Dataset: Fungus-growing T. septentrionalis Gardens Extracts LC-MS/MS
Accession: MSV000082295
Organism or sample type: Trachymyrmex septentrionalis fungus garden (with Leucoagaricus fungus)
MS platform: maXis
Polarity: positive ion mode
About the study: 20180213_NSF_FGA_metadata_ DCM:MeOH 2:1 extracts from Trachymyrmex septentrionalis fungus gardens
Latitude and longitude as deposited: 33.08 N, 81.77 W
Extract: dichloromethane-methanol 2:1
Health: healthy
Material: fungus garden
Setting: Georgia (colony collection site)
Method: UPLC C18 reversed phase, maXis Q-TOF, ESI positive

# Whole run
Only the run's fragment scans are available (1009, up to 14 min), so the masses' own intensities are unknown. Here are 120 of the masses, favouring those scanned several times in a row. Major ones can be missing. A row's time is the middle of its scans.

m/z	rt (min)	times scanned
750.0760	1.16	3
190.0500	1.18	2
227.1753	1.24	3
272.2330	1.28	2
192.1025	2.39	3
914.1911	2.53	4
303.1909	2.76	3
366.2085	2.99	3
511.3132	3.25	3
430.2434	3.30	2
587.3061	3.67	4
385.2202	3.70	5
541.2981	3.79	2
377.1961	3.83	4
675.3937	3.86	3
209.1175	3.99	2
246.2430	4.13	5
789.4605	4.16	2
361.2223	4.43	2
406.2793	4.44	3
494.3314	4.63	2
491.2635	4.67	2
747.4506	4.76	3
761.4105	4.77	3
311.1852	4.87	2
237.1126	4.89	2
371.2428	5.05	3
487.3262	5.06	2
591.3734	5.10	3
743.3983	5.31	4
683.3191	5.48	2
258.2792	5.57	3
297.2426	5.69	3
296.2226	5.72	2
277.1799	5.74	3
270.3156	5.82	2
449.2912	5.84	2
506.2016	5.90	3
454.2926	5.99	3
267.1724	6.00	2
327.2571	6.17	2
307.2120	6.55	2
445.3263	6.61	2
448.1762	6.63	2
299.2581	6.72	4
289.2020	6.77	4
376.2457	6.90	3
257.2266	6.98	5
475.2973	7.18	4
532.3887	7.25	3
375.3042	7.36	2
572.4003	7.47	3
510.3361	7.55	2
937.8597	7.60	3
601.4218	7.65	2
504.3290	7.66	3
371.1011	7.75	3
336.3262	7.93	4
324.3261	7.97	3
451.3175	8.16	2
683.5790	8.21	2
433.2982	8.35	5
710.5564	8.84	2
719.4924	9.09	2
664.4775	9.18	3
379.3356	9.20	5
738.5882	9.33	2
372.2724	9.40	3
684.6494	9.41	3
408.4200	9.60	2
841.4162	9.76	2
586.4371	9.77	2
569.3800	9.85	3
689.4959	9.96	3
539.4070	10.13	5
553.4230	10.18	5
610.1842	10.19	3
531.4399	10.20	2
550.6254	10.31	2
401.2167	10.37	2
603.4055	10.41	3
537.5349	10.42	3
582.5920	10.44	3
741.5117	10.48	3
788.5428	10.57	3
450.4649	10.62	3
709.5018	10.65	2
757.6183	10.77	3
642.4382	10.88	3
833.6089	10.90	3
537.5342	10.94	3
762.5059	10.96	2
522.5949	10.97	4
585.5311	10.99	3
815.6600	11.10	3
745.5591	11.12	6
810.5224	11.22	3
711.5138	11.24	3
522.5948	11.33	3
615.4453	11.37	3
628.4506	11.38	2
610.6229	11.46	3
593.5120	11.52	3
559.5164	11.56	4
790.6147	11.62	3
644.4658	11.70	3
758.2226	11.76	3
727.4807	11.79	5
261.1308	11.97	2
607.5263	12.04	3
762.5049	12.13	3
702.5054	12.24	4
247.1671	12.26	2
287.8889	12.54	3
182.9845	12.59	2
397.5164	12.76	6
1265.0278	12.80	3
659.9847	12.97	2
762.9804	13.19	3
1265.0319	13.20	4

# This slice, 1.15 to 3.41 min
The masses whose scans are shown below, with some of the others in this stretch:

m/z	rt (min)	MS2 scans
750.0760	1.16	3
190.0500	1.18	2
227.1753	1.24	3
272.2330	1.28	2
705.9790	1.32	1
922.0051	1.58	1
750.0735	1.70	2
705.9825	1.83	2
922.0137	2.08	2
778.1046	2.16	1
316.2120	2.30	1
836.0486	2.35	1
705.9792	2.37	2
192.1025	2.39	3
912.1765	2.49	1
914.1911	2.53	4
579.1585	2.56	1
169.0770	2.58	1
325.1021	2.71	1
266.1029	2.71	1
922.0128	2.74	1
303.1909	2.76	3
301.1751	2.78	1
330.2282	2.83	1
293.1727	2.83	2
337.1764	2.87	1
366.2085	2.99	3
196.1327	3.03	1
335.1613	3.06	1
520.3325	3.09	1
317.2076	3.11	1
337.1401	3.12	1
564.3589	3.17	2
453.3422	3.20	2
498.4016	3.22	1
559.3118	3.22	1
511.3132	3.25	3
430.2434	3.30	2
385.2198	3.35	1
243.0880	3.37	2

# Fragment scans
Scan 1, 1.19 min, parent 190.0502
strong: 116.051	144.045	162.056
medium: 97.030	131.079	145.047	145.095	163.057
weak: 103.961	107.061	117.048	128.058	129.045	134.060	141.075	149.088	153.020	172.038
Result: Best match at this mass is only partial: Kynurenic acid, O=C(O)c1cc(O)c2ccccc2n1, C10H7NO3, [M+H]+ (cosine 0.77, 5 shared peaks). Tentative formulas, best first: C10H8NO3+ 0.91. Top candidate: [M+H]+ of C10H7NO3. If C10H8NO3+: assigned ions: 172.038 C10H6NO2+, 162.056 C9H8NO2+, 144.045 C9H6NO+, 134.060 C8H8NO+, 97.030 C5H5O2+. Losses from the precursor: CO to 162.056, CH2O2 to 144.045.

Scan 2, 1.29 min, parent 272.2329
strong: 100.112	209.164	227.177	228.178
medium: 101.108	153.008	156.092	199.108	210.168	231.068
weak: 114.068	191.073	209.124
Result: Tentative formulas, best first: C14H30N3O2+ 0.31. Losses from the precursor: C2H7N to 227.177. Fragments with one fitting formula: 101.108 C5H13N2+, 100.112 C6H14N+.

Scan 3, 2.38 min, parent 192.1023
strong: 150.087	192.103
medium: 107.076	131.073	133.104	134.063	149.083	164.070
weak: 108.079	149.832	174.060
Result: Ion formula C11H14NO2+; adduct and structure open. This scan alone may not settle the call.

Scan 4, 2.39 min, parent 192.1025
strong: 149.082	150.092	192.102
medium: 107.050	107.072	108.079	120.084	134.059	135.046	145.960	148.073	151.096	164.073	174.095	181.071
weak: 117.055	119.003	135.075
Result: Ion formula C11H14NO2+; adduct and structure open. This scan alone may not settle the call.

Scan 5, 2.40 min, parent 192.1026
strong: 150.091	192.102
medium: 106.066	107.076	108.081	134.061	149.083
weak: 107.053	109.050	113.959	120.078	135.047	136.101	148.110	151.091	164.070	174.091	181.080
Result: Ion formula C11H14NO2+; adduct and structure open. Likely class: Pyridines and derivatives.
Fragment ions:
  106.066: C7H8N+ (C4H6O2 lost)
  108.081: C7H10N+ (C4H4O2 lost)
  134.061: C8H8NO+ (C3H6O lost)
  149.083: C9H11NO+•
  150.091: C9H12NO+ (C2H2O lost)
  164.070: C9H10NO2+ (C2H4 lost)
  174.091: C11H12NO+ (H2O lost)
  192.102: C11H14NO2+ precursor

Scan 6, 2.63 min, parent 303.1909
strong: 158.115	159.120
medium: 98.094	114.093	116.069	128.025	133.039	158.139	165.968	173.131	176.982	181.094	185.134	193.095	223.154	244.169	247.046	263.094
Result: Ion formula probably C14H27N2O5+. This scan alone may not settle the call. Some main peaks are unassigned, so the spectrum may be mixed.

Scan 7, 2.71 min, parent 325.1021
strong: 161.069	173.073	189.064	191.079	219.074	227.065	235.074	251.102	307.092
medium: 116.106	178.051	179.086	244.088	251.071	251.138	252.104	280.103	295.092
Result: Ion formula probably C14H17N2O7+.
Ranked candidates for C14H16N2O7 [M+H]+:
  COc1cc(N2C(=O)NC(CC(=O)O)C2=O)cc(OC)c1OC (38%)
  none of these (62%)
Fragment ions:
  178.051: C9H8NO3+
  227.065: C9H11N2O5+ (C5H6O2 lost)
  251.102: C12H15N2O4+ (C2H2O3 lost)
  295.092: C13H15N2O6+ (CH2O lost)
  307.092: C14H15N2O6+ (H2O lost)

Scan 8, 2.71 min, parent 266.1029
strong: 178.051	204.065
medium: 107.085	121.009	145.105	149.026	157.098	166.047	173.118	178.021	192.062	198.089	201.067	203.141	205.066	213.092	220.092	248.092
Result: Tentative formulas, best first: C13H16NO5+ 0.54. Top candidate: [M+H]+ of C13H15NO5. If C13H16NO5+: peaks explained: 248.092 C13H14NO4+, 204.065 C11H10NO3+, 178.051 C9H8NO3+, 107.085 C8H11+. Losses from the precursor: H2O to 248.092.

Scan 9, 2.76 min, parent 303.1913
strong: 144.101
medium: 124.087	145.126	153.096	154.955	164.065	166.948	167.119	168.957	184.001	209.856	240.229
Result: Ion formula probably C14H27N2O5+. This scan alone may not settle the call.
Fragment ions:
  144.101: C7H14NO2+

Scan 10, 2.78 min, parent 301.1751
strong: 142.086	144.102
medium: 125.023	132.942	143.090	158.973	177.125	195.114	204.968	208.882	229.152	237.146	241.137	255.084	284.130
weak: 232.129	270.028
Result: Ion formula probably C14H25N2O5+.
Fragment ions:
  125.023: C6H5O3+
  142.086: C7H12NO2+
  144.102: C7H14NO2+
  195.114: C10H15N2O2+
  237.146: C9H21N2O5+ (C5H4 lost)

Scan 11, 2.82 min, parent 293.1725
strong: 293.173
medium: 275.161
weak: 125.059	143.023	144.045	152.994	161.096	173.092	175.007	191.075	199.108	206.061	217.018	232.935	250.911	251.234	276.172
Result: Ion formula probably C15H26NaO4+.

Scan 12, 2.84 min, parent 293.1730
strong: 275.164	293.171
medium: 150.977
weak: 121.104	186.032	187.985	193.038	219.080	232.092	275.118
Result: Ion formula probably C15H26NaO4+. This scan alone may not settle the call.

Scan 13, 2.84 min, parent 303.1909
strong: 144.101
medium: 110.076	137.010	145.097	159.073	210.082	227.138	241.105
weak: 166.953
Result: Tentative formulas, best first: C14H27N2O5+ 0.17. Fragments with one fitting formula: 145.097 C6H13N2O2+.

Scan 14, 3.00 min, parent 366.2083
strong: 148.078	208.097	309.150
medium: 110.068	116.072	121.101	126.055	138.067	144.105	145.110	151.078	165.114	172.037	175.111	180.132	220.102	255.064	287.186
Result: Tentative formulas, best first: C20H32NO3S+ 0.28.

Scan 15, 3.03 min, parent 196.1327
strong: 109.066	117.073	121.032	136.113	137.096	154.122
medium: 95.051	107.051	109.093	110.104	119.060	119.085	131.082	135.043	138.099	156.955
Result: Ion formula C11H18NO2+; adduct and structure open. This scan alone may not settle the call.
Fragment ions:
  109.066: C7H9O+ (C4H9NO lost)
  119.085: C9H11+ (C2H7NO2 lost)
  136.113: C9H14N+ (C2H4O2 lost)
  137.096: C9H13O+ (C2H5NO lost)
  154.122: C9H16NO+ (C2H2O lost)

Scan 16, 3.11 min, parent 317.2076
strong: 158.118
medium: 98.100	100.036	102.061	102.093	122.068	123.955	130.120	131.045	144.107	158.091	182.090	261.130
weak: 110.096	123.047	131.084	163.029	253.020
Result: Likely formula C15H28N2O5 ([M+H]+, ion C15H29N2O5+). Likely class: Carboxylic acids and derivatives. This scan alone may not settle the call.
Fragment ions:
  102.093: C5H12NO+
  110.096: C7H12N+
  131.045: C4H7N2O3+
  158.118: C8H16NO2+

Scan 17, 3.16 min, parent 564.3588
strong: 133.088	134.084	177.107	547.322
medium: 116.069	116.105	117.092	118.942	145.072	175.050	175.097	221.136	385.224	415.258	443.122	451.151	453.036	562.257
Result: Ion formula C24H54NO13+; adduct and structure open. This scan alone may not settle the call.

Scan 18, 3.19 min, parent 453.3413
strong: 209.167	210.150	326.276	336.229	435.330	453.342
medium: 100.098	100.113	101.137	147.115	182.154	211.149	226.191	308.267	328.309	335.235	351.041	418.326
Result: Losses from the precursor: H2O to 435.330. Fragments with one fitting formula: 100.113 C6H14N+.

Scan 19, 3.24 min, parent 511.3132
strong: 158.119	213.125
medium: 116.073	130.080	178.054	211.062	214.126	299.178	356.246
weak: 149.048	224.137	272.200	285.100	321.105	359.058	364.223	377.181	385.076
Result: Likely formula C25H42N4O7 ([M+H]+, ion C25H43N4O7+). Likely class: Polypeptides.
Fragment ions:
  158.119: C8H16NO2+
  213.125: C13H15N3+•
  364.223: C19H30N3O4+

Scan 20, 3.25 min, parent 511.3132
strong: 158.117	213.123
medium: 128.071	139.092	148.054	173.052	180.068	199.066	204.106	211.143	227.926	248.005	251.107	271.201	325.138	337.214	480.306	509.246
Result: Likely formula C25H42N4O7 ([M+H]+, ion C25H43N4O7+). Likely class: Polypeptides. This scan alone may not settle the call.
Fragment ions:
  128.071: C6H10NO2+
  158.117: C8H16NO2+
  211.143: C11H19N2O2+
  213.123: C10H17N2O3+
  251.107: C17H15O2+
  271.201: C14H27N2O3+
  325.138: C15H21N2O6+

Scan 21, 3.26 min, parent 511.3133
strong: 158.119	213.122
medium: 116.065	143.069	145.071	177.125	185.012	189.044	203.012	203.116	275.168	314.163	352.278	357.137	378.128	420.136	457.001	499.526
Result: Likely formula C25H42N4O7 ([M+H]+, ion C25H43N4O7+). Likely class: Polypeptides. This scan alone may not settle the call.
Fragment ions:
  158.119: C8H16NO2+
  177.125: C7H17N2O3+
  352.278: C16H38N3O5+

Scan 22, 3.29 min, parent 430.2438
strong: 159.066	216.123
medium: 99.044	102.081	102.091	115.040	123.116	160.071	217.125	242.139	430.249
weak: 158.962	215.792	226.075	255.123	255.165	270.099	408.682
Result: Likely COC(=O)CCC(=O)OCCN1C(C)(C)CC(OC(=O)CCC(=O)OC)CC1(C)C (C21H35NO8, [M+H]+).
Ranked candidates for C21H35NO8 [M+H]+:
  COC(=O)CCC(=O)OCCN1C(C)(C)CC(OC(=O)CCC(=O)OC)CC1(C)C (75%)
  none of these (25%)
Fragment ions:
  99.044: C5H7O2+
  102.091: C5H12NO+
  115.040: C5H7O3+ from *C(=O)CCC(=O)OC
  123.116: C9H15+
  159.066: C7H11O4+ from *CCOC(=O)CCC(=O)OC
  216.123: C10H18NO4+
  242.139: C12H20NO4+

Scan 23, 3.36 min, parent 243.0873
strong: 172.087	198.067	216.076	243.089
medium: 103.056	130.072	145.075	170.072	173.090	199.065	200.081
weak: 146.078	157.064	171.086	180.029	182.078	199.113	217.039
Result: Formula C12H10N4O2, ion [M+H]+. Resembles lumichrome (Cc1cc2nc3[nH]c(=O)[nH]c(=O)c3nc2cc1C) but not peak for peak; possibly an isomer. (Organoheterocyclic compounds > Pteridines and derivatives).
Fragment ions:
  145.075: C9H9N2+ (C3H2N2O2 lost)
  170.072: C10H8N3+ (C2H3NO2 lost)
  172.087: C10H10N3+ (C2HNO2 lost)
  198.067: C11H8N3O+ (CH3NO lost)
  200.081: C11H10N3O+ (HNCO lost)
  216.076: C11H10N3O2+ (HCN lost)
  243.089: C12H11N4O2+ precursor

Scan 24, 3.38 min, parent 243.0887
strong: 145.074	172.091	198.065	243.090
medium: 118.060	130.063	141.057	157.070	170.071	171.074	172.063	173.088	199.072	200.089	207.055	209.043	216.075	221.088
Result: Likely lumichrome, Cc1cc2nc3[nH]c(=O)[nH]c(=O)c3nc2cc1C (C12H10N4O2, [M+H]+).

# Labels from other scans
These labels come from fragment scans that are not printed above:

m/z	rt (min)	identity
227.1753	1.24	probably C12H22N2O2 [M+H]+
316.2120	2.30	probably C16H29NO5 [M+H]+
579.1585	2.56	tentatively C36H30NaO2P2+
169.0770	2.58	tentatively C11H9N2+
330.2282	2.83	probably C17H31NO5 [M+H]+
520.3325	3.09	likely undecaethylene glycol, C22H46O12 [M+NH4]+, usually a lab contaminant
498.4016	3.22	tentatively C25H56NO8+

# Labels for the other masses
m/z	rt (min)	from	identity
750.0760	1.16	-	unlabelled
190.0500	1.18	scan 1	unlabelled
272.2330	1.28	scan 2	unlabelled
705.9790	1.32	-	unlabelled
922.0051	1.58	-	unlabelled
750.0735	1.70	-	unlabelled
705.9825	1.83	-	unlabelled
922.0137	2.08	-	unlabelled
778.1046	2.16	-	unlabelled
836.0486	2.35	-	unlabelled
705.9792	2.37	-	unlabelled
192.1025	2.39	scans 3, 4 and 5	probably C11H14NO2+
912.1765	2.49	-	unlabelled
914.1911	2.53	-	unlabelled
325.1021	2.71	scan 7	tentatively C14H17N2O7+
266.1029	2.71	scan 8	unlabelled
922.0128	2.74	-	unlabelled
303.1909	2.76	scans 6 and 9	tentatively C14H27N2O5+ (the spectrum may be mixed)
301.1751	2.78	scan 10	tentatively C14H25N2O5+
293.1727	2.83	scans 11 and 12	tentatively C15H26NaO4+
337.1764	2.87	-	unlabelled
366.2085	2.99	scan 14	unlabelled
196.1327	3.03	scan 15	probably C11H18NO2+
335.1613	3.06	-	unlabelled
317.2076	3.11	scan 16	probably C15H28N2O5 [M+H]+
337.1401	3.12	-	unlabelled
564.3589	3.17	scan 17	probably C24H54NO13+
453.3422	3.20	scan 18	unlabelled
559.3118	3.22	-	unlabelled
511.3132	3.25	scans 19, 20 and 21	probably C25H42N4O7 [M+H]+
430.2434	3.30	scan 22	likely COC(=O)CCC(=O)OCCN1C(C)(C)CC(OC(=O)CCC(=O)OC)CC1(C)C, C21H35NO8 [M+H]+, usually a lab contaminant
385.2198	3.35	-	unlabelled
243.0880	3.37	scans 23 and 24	likely lumichrome, C12H10N4O2 [M+H]+